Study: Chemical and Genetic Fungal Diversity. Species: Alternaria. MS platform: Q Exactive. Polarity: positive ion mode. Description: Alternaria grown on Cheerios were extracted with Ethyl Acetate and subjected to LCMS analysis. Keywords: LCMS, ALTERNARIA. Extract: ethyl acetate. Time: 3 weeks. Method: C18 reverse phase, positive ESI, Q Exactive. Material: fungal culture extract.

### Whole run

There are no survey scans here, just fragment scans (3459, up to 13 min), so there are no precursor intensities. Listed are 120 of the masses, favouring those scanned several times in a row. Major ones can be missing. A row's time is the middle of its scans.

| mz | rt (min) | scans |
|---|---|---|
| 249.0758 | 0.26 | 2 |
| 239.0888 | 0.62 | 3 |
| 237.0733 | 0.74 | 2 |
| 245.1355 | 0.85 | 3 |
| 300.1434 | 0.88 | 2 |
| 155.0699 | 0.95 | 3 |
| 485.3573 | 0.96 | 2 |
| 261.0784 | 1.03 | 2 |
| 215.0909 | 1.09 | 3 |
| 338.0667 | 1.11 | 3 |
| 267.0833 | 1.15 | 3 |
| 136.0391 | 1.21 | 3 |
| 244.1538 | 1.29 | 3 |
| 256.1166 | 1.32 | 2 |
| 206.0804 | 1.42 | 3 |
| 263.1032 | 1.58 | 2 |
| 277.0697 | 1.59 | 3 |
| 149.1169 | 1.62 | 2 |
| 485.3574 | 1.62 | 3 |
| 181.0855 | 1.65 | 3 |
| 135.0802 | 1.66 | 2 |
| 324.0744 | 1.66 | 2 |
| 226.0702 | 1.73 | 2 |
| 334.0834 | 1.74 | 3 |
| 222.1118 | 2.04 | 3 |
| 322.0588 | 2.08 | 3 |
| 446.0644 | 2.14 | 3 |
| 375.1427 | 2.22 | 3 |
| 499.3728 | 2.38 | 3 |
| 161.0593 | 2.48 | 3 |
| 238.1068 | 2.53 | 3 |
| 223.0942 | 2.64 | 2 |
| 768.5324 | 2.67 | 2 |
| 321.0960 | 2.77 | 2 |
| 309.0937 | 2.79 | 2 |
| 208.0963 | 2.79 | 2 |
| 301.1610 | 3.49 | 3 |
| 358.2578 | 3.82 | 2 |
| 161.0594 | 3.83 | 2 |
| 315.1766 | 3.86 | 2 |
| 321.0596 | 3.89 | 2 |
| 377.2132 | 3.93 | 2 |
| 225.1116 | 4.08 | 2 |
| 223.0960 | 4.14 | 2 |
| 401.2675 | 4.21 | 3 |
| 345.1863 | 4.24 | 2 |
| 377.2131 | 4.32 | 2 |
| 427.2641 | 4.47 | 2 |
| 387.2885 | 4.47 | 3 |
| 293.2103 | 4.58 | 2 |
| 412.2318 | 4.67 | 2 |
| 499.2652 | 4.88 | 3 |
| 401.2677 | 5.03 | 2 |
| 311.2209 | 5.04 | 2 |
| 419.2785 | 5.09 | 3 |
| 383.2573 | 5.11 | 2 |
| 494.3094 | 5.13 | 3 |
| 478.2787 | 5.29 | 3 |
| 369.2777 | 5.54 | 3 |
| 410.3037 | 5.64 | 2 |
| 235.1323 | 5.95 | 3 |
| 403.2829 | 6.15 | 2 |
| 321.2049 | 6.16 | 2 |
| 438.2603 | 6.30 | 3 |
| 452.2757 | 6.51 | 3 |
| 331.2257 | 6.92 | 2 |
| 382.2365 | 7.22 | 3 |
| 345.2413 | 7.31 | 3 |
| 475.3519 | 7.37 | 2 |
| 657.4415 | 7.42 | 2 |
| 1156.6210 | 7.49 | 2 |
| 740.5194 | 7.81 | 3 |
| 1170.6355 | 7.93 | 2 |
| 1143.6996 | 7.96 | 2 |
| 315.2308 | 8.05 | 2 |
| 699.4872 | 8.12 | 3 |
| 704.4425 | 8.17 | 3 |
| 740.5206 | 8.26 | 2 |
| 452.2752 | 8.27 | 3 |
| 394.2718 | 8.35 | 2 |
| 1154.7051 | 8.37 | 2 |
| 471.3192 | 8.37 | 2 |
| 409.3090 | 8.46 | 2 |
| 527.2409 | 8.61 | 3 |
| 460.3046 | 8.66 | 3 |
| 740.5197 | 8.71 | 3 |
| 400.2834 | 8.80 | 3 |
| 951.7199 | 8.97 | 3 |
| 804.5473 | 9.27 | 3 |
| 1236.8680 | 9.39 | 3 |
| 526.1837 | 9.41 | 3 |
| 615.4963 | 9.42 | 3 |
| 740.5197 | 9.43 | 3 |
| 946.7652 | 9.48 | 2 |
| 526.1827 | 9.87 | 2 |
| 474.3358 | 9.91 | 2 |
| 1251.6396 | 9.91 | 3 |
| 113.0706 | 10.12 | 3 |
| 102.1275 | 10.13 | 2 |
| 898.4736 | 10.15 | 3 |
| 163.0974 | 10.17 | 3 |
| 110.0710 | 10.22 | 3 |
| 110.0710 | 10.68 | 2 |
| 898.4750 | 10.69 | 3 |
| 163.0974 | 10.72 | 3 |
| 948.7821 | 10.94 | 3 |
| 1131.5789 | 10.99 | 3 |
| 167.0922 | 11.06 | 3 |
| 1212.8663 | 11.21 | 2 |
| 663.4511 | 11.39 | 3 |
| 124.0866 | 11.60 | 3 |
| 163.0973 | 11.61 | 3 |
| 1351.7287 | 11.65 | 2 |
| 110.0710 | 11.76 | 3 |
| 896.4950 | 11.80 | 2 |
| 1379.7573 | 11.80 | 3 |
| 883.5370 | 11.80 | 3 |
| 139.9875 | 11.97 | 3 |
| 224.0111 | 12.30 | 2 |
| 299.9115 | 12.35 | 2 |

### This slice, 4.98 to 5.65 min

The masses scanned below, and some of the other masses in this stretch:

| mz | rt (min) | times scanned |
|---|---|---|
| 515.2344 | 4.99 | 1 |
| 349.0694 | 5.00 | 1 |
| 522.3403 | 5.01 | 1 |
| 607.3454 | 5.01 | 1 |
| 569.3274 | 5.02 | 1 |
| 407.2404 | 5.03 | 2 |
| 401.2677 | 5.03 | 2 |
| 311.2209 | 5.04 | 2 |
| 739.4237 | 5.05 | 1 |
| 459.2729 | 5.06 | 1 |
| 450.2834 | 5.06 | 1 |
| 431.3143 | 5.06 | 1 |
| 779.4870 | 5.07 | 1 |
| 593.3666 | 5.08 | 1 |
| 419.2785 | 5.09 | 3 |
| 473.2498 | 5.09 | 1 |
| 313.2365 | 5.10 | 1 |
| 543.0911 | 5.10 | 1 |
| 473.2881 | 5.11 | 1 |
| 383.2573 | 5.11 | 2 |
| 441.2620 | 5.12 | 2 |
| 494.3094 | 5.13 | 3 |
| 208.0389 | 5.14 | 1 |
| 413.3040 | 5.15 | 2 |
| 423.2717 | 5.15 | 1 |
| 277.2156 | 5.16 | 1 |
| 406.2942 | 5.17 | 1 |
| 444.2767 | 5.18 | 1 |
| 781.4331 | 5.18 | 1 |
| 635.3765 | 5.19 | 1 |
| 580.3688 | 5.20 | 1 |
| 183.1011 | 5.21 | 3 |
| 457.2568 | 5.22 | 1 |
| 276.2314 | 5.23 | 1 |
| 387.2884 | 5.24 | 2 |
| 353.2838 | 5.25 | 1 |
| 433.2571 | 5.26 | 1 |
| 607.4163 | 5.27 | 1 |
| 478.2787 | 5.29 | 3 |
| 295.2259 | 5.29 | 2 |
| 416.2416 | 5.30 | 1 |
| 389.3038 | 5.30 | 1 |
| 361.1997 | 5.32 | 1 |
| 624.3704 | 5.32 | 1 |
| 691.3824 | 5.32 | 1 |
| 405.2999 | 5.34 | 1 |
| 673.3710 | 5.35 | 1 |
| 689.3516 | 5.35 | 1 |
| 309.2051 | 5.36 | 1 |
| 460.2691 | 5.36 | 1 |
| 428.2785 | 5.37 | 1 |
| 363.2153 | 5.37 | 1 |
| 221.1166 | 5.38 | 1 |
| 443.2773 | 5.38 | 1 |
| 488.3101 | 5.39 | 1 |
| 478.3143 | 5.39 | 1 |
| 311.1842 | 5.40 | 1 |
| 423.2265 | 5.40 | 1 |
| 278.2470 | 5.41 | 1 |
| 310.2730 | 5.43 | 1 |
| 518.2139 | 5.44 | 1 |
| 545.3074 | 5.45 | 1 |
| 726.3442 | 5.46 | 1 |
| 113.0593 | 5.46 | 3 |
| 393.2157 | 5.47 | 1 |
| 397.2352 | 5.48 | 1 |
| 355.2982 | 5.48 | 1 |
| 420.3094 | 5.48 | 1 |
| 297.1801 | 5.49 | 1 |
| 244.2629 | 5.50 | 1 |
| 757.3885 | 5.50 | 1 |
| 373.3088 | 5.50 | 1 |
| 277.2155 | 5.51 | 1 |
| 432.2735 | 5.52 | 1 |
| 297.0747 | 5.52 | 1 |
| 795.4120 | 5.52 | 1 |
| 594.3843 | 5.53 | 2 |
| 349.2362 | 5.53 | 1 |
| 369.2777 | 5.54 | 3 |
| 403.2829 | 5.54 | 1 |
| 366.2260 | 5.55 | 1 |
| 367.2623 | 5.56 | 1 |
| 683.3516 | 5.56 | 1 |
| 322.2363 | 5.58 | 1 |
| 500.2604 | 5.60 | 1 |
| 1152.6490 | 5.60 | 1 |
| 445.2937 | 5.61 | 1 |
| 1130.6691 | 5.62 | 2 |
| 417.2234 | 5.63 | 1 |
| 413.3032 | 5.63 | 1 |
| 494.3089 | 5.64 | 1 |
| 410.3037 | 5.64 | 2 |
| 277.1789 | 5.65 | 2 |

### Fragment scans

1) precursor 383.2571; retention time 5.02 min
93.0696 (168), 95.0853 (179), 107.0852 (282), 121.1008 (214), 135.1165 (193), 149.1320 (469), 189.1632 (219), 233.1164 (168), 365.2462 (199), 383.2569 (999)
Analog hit: terpestacin | CC1=CCC2(C)C(=O)C(O)=C(C(C)CO)C2CC=C(C)C(O)CCC(C)=CCC1 | [M+H-H2O]+ | delta -2.0157 | -H2. Ion formula C25H35O3+. Treat the relationship as a lead only.
Peak assignments: m/z 93.0696 C7H9+ | m/z 95.0853 C7H11+ | m/z 107.0852 C8H11+ | m/z 121.1008 C9H13+ | m/z 135.1165 C10H15+ | m/z 149.1320 C11H17+ | m/z 189.1632 C14H21+ (loss of C11H14O3) | m/z 365.2462 C25H33O2+ (loss of H2O) | m/z 383.2569 precursor

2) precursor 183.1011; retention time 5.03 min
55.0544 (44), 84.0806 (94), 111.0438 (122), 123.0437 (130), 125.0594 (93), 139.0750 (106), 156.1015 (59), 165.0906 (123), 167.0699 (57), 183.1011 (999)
Mass differences fit H2O to 165.0906. Low-mass fragments fit 125.0594 C7H9O2+, 123.0437 C7H7O2+, 111.0438 C6H7O2+, 55.0544 C4H7+.

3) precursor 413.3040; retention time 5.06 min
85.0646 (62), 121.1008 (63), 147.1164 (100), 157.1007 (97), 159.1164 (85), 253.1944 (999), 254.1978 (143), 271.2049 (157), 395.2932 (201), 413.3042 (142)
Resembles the [M+H-H2O]+ spectrum of diosgenin (CC1CCC2(OC1)OC1CC3C4CC=C5CC(O)CCC5(C)C4CCC3(C)C1C2C, m/z 397.3101); the precursor differs by +O. Ion formula C27H41O3+. The formula is firmer than the structure.
Peak assignments: m/z 121.1008 C9H13+ | m/z 147.1164 C11H15+ | m/z 157.1007 C12H13+ | m/z 159.1164 C12H15+ | m/z 253.1944 C19H25+ (loss of C8H16O3) | m/z 271.2049 C19H27O+ (loss of C8H14O2) | m/z 395.2932 C27H39O2+ (loss of H2O) | m/z 413.3042 precursor

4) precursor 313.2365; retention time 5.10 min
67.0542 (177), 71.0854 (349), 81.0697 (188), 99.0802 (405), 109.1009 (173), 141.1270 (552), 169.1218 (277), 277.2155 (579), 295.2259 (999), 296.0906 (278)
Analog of FA 18:2;O; mass difference +15.9949, +O. So [M+H]+ of C18H32O4. The scaffold is a hypothesis.
Peak assignments: m/z 67.0542 C5H7+ | m/z 71.0854 C5H11+ | m/z 81.0697 C6H9+ | m/z 99.0802 C6H11O+ | m/z 109.1009 C8H13+ | m/z 169.1218 C10H17O2+ (loss of C8H16O2) | m/z 277.2155 C18H29O2+ (loss of 2 H2O) | m/z 295.2259 C18H31O3+ (loss of H2O)

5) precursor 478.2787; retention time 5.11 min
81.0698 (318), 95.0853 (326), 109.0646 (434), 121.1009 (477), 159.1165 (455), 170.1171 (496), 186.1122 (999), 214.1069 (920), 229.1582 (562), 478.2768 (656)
Ion formula C26H40NO7+; adduct and structure open.
Peak assignments: m/z 81.0698 C6H9+ | m/z 95.0853 C7H11+ | m/z 109.0646 C7H9O+ | m/z 121.1009 C9H13+ | m/z 159.1165 C12H15+ | m/z 170.1171 C9H16NO2+ | m/z 186.1122 C9H16NO3+ | m/z 214.1069 C10H16NO4+ | m/z 229.1582 C16H21O+ | m/z 478.2768 precursor

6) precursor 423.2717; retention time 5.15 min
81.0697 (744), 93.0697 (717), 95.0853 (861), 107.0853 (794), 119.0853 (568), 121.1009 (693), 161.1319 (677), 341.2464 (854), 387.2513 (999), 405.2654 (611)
Tentative composition C24H39O6+. This ion alone may not settle the call.
Peak assignments: m/z 81.0697 C6H9+ | m/z 93.0697 C7H9+ | m/z 95.0853 C7H11+ | m/z 107.0853 C8H11+ | m/z 119.0853 C9H11+ | m/z 121.1009 C9H13+ | m/z 161.1319 C12H17+ | m/z 341.2464 C23H33O2+ | m/z 387.2513 C24H35O4+ (loss of 2 H2O)

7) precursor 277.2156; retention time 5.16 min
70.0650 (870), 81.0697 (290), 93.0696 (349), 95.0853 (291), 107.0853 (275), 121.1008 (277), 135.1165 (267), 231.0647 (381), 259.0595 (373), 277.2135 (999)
Low-mass fragments fit 135.1165 C10H15+, 121.1008 C9H13+, 107.0853 C8H11+, 95.0853 C7H11+, 93.0696 C7H9+, 81.0697 C6H9+, 70.0650 C4H8N+.

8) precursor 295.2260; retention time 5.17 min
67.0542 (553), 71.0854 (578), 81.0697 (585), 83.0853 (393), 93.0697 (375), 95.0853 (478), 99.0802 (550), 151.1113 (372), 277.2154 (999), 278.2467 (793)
Mass differences fit H2O to 277.2154. Low-mass fragments fit 151.1113 C10H15O+, 99.0802 C6H11O+, 95.0853 C7H11+, 93.0697 C7H9+, 83.0853 C6H11+, 81.0697 C6H9+, 71.0854 C5H11+, 67.0542 C5H7+.

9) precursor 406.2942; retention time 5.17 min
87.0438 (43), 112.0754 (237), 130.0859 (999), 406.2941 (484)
Ion formula C24H40NO4+; adduct and structure open.
Peak assignments: m/z 87.0438 C4H7O2+ | m/z 112.0754 C6H10NO+ | m/z 130.0859 C6H12NO2+ | m/z 406.2941 precursor

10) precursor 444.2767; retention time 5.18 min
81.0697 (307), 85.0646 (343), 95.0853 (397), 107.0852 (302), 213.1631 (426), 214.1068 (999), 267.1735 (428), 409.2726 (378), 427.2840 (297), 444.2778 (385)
Ranked ion formulas (unconfirmed): C23H42NO5S+, score 0.63. Top candidate: [M+H]+ of C23H41NO5S. If C23H42NO5S+: fragments: 214.1068 C10H16NO4+, 213.1631 C16H21+, 107.0852 C8H11+, 95.0853 C7H11+, 85.0646 C5H9O+, 81.0697 C6H9+.

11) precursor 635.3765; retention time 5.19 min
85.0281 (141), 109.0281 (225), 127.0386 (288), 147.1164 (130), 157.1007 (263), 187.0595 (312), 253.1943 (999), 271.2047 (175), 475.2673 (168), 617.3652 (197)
Ion formula C35H55O10+; adduct and structure open.
Peak assignments: m/z 85.0281 C4H5O2+ | m/z 109.0281 C6H5O2+ | m/z 127.0386 C6H7O3+ | m/z 147.1164 C11H15+ | m/z 157.1007 C12H13+ | m/z 187.0595 C8H11O5+ | m/z 253.1943 C19H25+ | m/z 271.2047 C19H27O+ | m/z 475.2673 C27H39O7+ (loss of C8H16O3) | m/z 617.3652 C35H53O9+ (loss of H2O)

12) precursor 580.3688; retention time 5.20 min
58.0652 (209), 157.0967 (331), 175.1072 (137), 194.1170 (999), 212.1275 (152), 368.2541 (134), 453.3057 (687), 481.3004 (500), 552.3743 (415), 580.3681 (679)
C29H49N5O7, seen as [M+H]+. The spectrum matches 3-L-Valinedestruxin B, CCC(C)C1NC(=O)C2CCCN2C(=O)C(CC(C)C)OC(=O)CCNC(=O)C(C)N(C)C(=O)C(C(C)C)NC1=O (MSI level 2). No standard was run, so an isomer is possible.
Peak assignments: m/z 58.0652 C3H8N+ | m/z 157.0967 C7H13N2O2+ | m/z 175.1072 C7H15N2O3+ | m/z 194.1170 C11H16NO2+ | m/z 212.1275 C11H18NO3+ | m/z 368.2541 C19H34N3O4+ | m/z 453.3057 C23H41N4O5+ (loss of C6H9NO2) | m/z 481.3004 C24H41N4O6+ (loss of C5H9NO) | m/z 552.3743 C28H50N5O6+ (loss of CO) | m/z 580.3681 precursor

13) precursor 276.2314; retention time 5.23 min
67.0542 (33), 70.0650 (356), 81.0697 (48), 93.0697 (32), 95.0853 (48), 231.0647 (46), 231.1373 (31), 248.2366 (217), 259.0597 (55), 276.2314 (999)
Ion formula C18H30NO+; adduct and structure open.
Peak assignments: m/z 67.0542 C5H7+ | m/z 70.0650 C4H8N+ | m/z 81.0697 C6H9+ (loss of C12H21NO) | m/z 93.0697 C7H9+ (loss of C11H21NO) | m/z 95.0853 C7H11+ (loss of C11H19NO) | m/z 248.2366 C17H30N+ (loss of CO) | m/z 276.2314 precursor

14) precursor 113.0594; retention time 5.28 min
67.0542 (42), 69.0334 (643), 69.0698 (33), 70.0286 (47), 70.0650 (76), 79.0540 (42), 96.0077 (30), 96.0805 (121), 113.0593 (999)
Low-mass fragments fit 79.0540 C6H7+, 70.0286 C3H4NO+, 69.0698 C5H9+, 69.0334 C4H5O+, 67.0542 C5H7+.

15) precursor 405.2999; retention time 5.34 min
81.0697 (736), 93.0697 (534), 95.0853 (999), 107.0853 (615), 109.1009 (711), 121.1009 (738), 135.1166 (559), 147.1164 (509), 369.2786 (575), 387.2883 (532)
Ion formula C25H41O4+; adduct and structure open.
Peak assignments: m/z 81.0697 C6H9+ | m/z 93.0697 C7H9+ | m/z 95.0853 C7H11+ | m/z 107.0853 C8H11+ | m/z 109.1009 C8H13+ | m/z 121.1009 C9H13+ | m/z 135.1166 C10H15+ | m/z 147.1164 C11H15+ | m/z 369.2786 C25H37O2+ (loss of 2 H2O) | m/z 387.2883 C25H39O3+ (loss of H2O)

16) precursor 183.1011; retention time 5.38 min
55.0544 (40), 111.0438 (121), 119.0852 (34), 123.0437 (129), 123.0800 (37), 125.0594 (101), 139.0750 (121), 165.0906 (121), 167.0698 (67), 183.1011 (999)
Mass differences fit H2O to 165.0906, C2H4O2 to 123.0800, CH2O2 + H2O to 119.0852. Low-mass fragments fit 125.0594 C7H9O2+, 123.0800 C8H11O+, 123.0437 C7H7O2+, 119.0852 C9H11+, 111.0438 C6H7O2+, 55.0544 C4H7+.

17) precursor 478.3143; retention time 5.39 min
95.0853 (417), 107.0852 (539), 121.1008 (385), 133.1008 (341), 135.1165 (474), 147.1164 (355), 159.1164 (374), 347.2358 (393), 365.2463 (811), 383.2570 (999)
Ion formula C27H44NO6+; adduct and structure open.
Peak assignments: m/z 95.0853 C7H11+ | m/z 107.0852 C8H11+ | m/z 121.1008 C9H13+ | m/z 133.1008 C10H13+ | m/z 135.1165 C10H15+ | m/z 147.1164 C11H15+ | m/z 159.1164 C12H15+ | m/z 347.2358 C25H31O+ | m/z 365.2463 C25H33O2+ | m/z 383.2570 C25H35O3+

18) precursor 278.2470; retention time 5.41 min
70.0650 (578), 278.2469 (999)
Ion formula C18H32NO+; adduct and structure open.
Peak assignments: m/z 70.0650 C4H8N+ | m/z 278.2469 precursor

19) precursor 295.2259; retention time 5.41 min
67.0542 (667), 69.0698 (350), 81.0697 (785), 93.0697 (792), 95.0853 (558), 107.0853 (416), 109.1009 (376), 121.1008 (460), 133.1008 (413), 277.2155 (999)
Ion formula C18H31O3+; adduct and structure open.
Peak assignments: m/z 67.0542 C5H7+ | m/z 69.0698 C5H9+ | m/z 81.0697 C6H9+ | m/z 93.0697 C7H9+ | m/z 95.0853 C7H11+ | m/z 107.0853 C8H11+ (loss of C10H20O3) | m/z 109.1009 C8H13+ (loss of C10H18O3) | m/z 121.1008 C9H13+ (loss of C9H18O3) | m/z 133.1008 C10H13+ (loss of C8H18O3) | m/z 277.2155 C18H29O2+ (loss of H2O)

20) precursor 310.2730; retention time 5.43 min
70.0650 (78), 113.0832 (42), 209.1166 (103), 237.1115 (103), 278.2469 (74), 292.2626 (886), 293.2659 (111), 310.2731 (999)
Ion formula C19H36NO2+; adduct and structure open.
Peak assignments: m/z 70.0650 C4H8N+ | m/z 278.2469 C18H32NO+ (loss of CH4O) | m/z 292.2626 C19H34NO+ (loss of H2O) | m/z 310.2731 precursor

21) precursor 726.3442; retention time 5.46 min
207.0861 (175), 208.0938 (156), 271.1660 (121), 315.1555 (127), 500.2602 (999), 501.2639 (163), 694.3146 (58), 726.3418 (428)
Ranked ion formulas (unconfirmed): C37H53NNaO12+, score 0.56. Top candidate: [M+Na]+ of C37H53NO12. If C37H53NNaO12+: fragments: 500.2602 C26H39NNaO7+, 315.1555 C17H24NaO4+, 271.1660 C16H24NaO2+, 208.0938 C9H15NNaO3+, 207.0861 C8H15O6+.

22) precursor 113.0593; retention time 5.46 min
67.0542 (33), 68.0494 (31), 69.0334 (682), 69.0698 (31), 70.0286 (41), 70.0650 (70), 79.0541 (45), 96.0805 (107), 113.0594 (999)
Low-mass fragments fit 79.0541 C6H7+, 70.0286 C3H4NO+, 69.0334 C4H5O+.

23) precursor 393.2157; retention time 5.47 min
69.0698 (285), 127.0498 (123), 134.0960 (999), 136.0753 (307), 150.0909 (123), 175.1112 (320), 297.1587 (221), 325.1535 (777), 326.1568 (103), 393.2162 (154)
[M+H]+ of C24H28N2O3; probably Alternarizine A, CC(C)=CCOc1ccc(CC2NC(=O)C(Cc3ccccc3)N(C)C2=O)cc1 or a near isomer.
Peak assignments: m/z 69.0698 C5H9+ | m/z 127.0498 C5H7N2O2+ | m/z 134.0960 C9H12N+ | m/z 136.0753 C8H10NO+ | m/z 150.0909 C9H12NO+ | m/z 175.1112 C12H15O+ | m/z 297.1587 C18H21N2O2+ (loss of C6H8O) | m/z 325.1535 C19H21N2O3+ (loss of C5H8) | m/z 393.2162 precursor

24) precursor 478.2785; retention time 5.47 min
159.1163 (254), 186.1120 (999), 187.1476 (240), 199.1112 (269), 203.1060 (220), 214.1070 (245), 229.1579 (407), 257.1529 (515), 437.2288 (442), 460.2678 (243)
Ion formula C26H40NO7+; adduct and structure open.
Peak assignments: m/z 159.1163 C12H15+ | m/z 186.1120 C9H16NO3+ | m/z 187.1476 C14H19+ | m/z 199.1112 C14H15O+ | m/z 203.1060 C13H15O2+ | m/z 214.1070 C10H16NO4+ | m/z 229.1579 C16H21O+ | m/z 257.1529 C17H21O2+ | m/z 460.2678 C26H38NO6+ (loss of H2O)
Chance of each structure for C26H39NO7 [M+H]+: CC(=CC(C)C(=O)CCCC1CC(=O)NC(=O)C1)C1OC(=O)C=CCCCCC(O)C(O)C1C (in silico): 0.05 | CC(=CC(C)C(=O)CCCC1CC(=O)NC(=O)C1)C(O)C(C)C(O)CC=CCCC=CC(=O)O: 0.04 | CC(=CC(C)CCC=CCCC=CC(=O)O)C(O)C(C)C(=O)CC(O)CC1CC(=O)NC(=O)C1: 0.04 | other: 0.87

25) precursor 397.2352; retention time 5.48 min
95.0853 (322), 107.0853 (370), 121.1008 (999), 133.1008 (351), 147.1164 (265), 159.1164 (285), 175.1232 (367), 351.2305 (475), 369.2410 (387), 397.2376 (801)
Tentative composition C25H33O4+.
Peak assignments: m/z 95.0853 C7H11+ | m/z 107.0853 C8H11+ | m/z 121.1008 C9H13+ | m/z 133.1008 C10H13+ | m/z 147.1164 C11H15+ | m/z 159.1164 C12H15+ | m/z 351.2305 C24H31O2+ (loss of CH2O2) | m/z 369.2410 C24H33O3+ (loss of CO) | m/z 397.2376 precursor

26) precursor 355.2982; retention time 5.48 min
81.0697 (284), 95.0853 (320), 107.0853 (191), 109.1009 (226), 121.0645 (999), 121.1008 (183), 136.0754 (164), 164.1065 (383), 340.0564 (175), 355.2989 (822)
Ion formula C25H39O+; adduct and structure open.
Peak assignments: m/z 81.0697 C6H9+ | m/z 95.0853 C7H11+ | m/z 107.0853 C8H11+ | m/z 109.1009 C8H13+ | m/z 121.0645 C8H9O+ | m/z 121.1008 C9H13+ | m/z 355.2989 precursor

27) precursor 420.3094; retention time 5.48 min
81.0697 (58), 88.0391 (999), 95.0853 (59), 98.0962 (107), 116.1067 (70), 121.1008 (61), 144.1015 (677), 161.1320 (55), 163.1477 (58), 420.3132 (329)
Ion formula C25H42NO4+; adduct and structure open.
Peak assignments: m/z 81.0697 C6H9+ | m/z 88.0391 C3H6NO2+ | m/z 95.0853 C7H11+ | m/z 98.0962 C6H12N+ | m/z 116.1067 C6H14NO+ | m/z 121.1008 C9H13+ | m/z 144.1015 C7H14NO2+ | m/z 161.1320 C12H17+ | m/z 163.1477 C12H19+ | m/z 420.3132 precursor

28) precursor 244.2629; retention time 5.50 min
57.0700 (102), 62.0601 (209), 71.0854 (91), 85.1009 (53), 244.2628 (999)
C15H34NO+; most likely C15H33NO as [M+H]+. No structure assigned.
Peak assignments: m/z 57.0700 C4H9+ (loss of C11H25NO) | m/z 62.0601 C2H8NO+ (loss of C13H26) | m/z 71.0854 C5H11+ (loss of C10H23NO) | m/z 85.1009 C6H13+ (loss of C9H21NO) | m/z 244.2628 precursor
Chance of each structure for C15H33NO [M+H]+: 2-(tridecan-2-ylamino)ethanol, CCCCCCCCCCCC(C)NCCO: 0.16 | other: 0.84

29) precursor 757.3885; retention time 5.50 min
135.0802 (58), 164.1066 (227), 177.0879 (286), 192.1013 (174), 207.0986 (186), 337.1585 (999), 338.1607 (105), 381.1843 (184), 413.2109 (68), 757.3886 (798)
Low-mass fragments fit 164.1066 C10H14NO+, 135.0802 C9H11O+.

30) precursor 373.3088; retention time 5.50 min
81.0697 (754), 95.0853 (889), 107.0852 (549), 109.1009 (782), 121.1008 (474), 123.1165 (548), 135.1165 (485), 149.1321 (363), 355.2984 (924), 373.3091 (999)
Ion formula C25H41O2+; adduct and structure open.
Peak assignments: m/z 81.0697 C6H9+ | m/z 95.0853 C7H11+ | m/z 107.0852 C8H11+ | m/z 109.1009 C8H13+ | m/z 121.1008 C9H13+ | m/z 123.1165 C9H15+ | m/z 135.1165 C10H15+ | m/z 149.1321 C11H17+ | m/z 355.2984 C25H39O+ (loss of H2O) | m/z 373.3091 precursor

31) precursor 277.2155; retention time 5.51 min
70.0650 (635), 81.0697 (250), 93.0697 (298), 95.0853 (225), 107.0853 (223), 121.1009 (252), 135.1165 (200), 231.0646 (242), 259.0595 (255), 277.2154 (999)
Low-mass fragments fit 135.1165 C10H15+, 121.1009 C9H13+, 107.0853 C8H11+, 95.0853 C7H11+, 93.0697 C7H9+, 81.0697 C6H9+, 70.0650 C4H8N+.

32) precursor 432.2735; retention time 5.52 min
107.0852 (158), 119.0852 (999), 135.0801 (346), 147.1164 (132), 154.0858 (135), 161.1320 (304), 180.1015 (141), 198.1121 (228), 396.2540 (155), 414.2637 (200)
C25H38NO5+; most likely C25H37NO5 as [M+H]+. No structure assigned.
Peak assignments: m/z 107.0852 C8H11+ | m/z 119.0852 C9H11+ | m/z 135.0801 C9H11O+ | m/z 147.1164 C11H15+ | m/z 154.0858 C8H12NO2+ | m/z 161.1320 C12H17+ | m/z 180.1015 C10H14NO2+ | m/z 198.1121 C10H16NO3+ | m/z 414.2637 C25H36NO4+ (loss of H2O)

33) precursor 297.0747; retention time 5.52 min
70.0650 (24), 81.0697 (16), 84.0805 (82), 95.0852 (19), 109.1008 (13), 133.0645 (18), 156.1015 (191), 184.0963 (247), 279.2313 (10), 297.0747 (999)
Low-mass fragments fit 156.1015 C8H14NO2+, 109.1008 C8H13+, 95.0852 C7H11+, 84.0805 C5H10N+, 81.0697 C6H9+, 70.0650 C4H8N+.

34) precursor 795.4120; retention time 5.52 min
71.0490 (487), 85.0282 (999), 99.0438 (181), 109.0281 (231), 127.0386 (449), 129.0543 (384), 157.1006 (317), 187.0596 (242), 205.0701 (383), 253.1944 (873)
Low-mass fragments fit 157.1006 C12H13+, 129.0543 C6H9O3+, 127.0386 C6H7O3+, 109.0281 C6H5O2+, 99.0438 C5H7O2+, 85.0282 C4H5O2+, 71.0490 C4H7O+.

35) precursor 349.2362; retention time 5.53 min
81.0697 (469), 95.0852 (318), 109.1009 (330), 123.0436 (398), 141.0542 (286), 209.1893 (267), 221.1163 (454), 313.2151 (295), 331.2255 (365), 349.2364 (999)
Ion formula C21H33O4+; adduct and structure open.
Peak assignments: m/z 81.0697 C6H9+ | m/z 95.0852 C7H11+ | m/z 109.1009 C8H13+ | m/z 123.0436 C7H7O2+ | m/z 141.0542 C7H9O3+ | m/z 209.1893 C14H25O+ (loss of C7H8O3) | m/z 221.1163 C13H17O3+ (loss of C8H16O) | m/z 313.2151 C21H29O2+ (loss of 2 H2O) | m/z 331.2255 C21H31O3+ (loss of H2O) | m/z 349.2364 precursor

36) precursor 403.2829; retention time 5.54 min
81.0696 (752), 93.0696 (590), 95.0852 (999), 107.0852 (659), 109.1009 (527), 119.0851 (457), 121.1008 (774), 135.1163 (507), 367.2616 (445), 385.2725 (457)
[M+H]+ of C25H38O4; best candidate, uncertain: terpestacin, CC1=CCC2(C)C(=O)C(O)=C(C(C)CO)C2CC=C(C)C(O)CCC(C)=CCC1.
Peak assignments: m/z 81.0696 C6H9+ | m/z 93.0696 C7H9+ | m/z 95.0852 C7H11+ | m/z 107.0852 C8H11+ | m/z 109.1009 C8H13+ | m/z 119.0851 C9H11+ | m/z 121.1008 C9H13+ | m/z 135.1163 C10H15+ | m/z 367.2616 C25H35O2+ (loss of 2 H2O) | m/z 385.2725 C25H37O3+ (loss of H2O)
Chance of each structure for C25H38O4 [M+H]+: terpestacin, CC1=CCC2(C)C(=O)C(O)=C(C(C)CO)C2CC=C(C)C(O)CCC(C)=CCC1: 0.51 | other: 0.49

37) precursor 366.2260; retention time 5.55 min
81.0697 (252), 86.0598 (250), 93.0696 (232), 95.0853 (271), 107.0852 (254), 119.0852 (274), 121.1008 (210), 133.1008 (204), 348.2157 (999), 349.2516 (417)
C20H32NO5+; most likely C20H31NO5 as [M+H]+. No structure assigned.
Peak assignments: m/z 81.0697 C6H9+ | m/z 86.0598 C4H8NO+ | m/z 93.0696 C7H9+ | m/z 95.0853 C7H11+ | m/z 107.0852 C8H11+ | m/z 119.0852 C9H11+ | m/z 121.1008 C9H13+ | m/z 133.1008 C10H13+ | m/z 348.2157 C20H30NO4+ (loss of H2O)

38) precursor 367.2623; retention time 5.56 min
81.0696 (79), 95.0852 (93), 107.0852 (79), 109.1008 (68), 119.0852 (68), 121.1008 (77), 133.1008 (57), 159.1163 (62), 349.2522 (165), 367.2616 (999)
Ion formula C25H35O2+; adduct and structure open.
Peak assignments: m/z 81.0696 C6H9+ | m/z 95.0852 C7H11+ | m/z 107.0852 C8H11+ | m/z 109.1008 C8H13+ | m/z 119.0852 C9H11+ | m/z 121.1008 C9H13+ | m/z 133.1008 C10H13+ | m/z 159.1163 C12H15+ | m/z 349.2522 C25H33O+ (loss of H2O) | m/z 367.2616 precursor

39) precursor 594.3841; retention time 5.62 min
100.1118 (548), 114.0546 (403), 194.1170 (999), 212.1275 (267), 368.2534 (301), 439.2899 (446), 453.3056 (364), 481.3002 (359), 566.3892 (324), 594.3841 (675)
C30H52N5O7+; most likely C30H51N5O7 as [M+H]+. No structure assigned.
Peak assignments: m/z 100.1118 C6H14N+ | m/z 114.0546 C5H8NO2+ | m/z 194.1170 C11H16NO2+ | m/z 212.1275 C11H18NO3+ | m/z 368.2534 C19H34N3O4+ | m/z 439.2899 C22H39N4O5+ (loss of C8H13NO2) | m/z 453.3056 C23H41N4O5+ (loss of C7H11NO2) | m/z 481.3002 C24H41N4O6+ (loss of C6H11NO) | m/z 566.3892 C29H52N5O6+ (loss of CO) | m/z 594.3841 precursor
Chance of each structure for C30H51N5O7 [M+H]+: Destruxin B, CCC(C)C1N=C(O)C2CCCN2C(=O)C(CC(C)C)OC(=O)CCN=C(O)C(C)N(C)C(=O)C(C(C)C)N(C)C1=O: 0.10 | Bursaphelocide-B, CCC(C)C1N=C(O)C2CCCN2C(=O)C(C(C)CC)OC(=O)CCN=C(O)C(C)N(C)C(=O)C(C(C)C)N(C)C1=O: 0.05 | other: 0.85

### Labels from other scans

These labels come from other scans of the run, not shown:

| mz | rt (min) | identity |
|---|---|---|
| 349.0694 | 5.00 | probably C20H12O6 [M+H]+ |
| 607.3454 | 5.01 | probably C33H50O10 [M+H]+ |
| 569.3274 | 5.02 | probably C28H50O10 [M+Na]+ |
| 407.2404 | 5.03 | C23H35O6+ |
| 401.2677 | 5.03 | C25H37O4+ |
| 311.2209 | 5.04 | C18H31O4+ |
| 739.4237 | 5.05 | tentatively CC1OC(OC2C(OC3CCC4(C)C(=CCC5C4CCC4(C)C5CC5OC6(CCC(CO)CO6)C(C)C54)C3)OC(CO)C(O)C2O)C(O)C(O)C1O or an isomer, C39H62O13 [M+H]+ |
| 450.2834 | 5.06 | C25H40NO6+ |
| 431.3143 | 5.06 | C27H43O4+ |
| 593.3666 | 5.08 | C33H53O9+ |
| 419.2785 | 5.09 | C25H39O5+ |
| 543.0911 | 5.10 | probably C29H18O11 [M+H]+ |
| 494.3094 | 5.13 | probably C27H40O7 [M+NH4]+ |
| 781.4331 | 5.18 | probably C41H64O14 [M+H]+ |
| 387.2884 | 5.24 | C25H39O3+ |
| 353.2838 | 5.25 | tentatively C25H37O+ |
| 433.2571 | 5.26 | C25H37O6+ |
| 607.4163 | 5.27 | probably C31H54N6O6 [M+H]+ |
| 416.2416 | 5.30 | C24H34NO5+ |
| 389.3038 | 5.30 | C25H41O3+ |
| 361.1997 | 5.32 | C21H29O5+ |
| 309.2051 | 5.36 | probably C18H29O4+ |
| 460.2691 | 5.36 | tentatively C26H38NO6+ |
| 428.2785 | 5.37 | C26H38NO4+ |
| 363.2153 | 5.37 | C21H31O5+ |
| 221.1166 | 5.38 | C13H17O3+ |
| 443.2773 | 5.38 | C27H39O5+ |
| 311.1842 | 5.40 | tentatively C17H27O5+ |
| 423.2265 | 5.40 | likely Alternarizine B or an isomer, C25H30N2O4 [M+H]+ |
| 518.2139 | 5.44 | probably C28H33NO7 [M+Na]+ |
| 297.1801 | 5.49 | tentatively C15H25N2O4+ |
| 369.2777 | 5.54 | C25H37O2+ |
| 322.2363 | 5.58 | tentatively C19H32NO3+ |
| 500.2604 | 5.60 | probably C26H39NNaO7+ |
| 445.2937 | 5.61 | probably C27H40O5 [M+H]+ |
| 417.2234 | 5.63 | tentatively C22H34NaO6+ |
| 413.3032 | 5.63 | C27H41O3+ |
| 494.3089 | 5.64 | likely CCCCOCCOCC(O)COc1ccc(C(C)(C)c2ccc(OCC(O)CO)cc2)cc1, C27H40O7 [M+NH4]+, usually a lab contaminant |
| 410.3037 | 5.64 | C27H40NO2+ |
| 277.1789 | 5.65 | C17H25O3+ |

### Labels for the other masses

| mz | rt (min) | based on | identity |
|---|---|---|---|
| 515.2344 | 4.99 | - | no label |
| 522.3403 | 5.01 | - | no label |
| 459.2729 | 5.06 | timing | probably [M+H-H2O]+ of the molecule that gives 494.3094 (C27H40O7) |
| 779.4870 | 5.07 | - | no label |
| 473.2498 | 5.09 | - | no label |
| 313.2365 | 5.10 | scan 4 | probably C18H32O4 [M+H]+ |
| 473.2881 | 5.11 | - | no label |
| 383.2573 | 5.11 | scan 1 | C25H35O3+ |
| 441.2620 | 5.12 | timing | probably [M+H-2H2O]+ of the molecule that gives 494.3094 (C27H40O7) |
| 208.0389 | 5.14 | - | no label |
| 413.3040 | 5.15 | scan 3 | C27H41O3+ |
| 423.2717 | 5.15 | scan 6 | tentatively C24H39O6+ |
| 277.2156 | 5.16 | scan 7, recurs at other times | no label (perhaps background, or a peak's tail) |
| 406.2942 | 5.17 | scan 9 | C24H40NO4+ |
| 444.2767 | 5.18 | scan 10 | no label |
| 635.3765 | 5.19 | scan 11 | C35H55O10+ |
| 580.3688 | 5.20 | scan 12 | putatively 3-L-Valinedestruxin B or an isomer, C29H49N5O7 [M+H]+ |
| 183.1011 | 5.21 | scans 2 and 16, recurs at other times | no label (perhaps background, or a peak's tail) |
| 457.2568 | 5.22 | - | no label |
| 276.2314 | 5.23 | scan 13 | C18H30NO+ |
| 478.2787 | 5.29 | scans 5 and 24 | C26H40NO7+ |
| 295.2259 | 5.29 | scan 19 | C18H31O3+ |
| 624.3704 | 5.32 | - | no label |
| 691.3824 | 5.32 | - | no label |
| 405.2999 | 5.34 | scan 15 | C25H41O4+ |
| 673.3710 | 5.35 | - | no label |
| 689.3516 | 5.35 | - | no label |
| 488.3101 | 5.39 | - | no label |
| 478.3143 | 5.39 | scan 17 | C27H44NO6+ |
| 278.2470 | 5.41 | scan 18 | C18H32NO+ |
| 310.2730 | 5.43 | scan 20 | C19H36NO2+ |
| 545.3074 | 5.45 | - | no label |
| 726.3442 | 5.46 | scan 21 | no label |
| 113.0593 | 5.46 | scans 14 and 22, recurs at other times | no label (perhaps background, or a peak's tail) |
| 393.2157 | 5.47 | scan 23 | likely Alternarizine A or an isomer, C24H28N2O3 [M+H]+ |
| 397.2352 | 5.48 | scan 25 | tentatively C25H33O4+ |
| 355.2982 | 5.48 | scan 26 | C25H39O+ |
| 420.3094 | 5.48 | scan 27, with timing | probably [M+NH4]+ of the molecule that gives 403.2829 (tentatively terpestacin) |
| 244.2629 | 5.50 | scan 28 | probably C15H33NO [M+H]+ |
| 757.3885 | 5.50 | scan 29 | no label |
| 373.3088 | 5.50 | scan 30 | C25H41O2+ |
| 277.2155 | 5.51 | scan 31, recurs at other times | no label (perhaps background, or a peak's tail) |
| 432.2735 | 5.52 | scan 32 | probably C25H37NO5 [M+H]+ |
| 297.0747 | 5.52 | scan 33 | no label |
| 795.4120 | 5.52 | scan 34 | no label |
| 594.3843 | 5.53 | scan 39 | probably C30H51N5O7 [M+H]+ |
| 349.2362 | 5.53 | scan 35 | C21H33O4+ |
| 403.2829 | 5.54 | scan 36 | tentatively terpestacin, C25H38O4 [M+H]+ |
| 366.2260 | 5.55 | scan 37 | probably C20H31NO5 [M+H]+ |
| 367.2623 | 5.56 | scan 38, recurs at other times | C25H35O2+ (perhaps background, or a peak's tail) |
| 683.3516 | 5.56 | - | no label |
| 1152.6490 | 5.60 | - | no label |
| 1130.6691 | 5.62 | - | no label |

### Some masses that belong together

- At 5.13 min, 3 masses probably come from one molecule, C27H40O7: 494.3094 [M+NH4]+, 459.2729 [M+H-H2O]+ and 441.2620 [M+H-2H2O]+.
- At 5.54 min, 2 masses probably come from one molecule, tentatively terpestacin (C25H38O4): 403.2829 [M+H]+ and 420.3094 [M+NH4]+.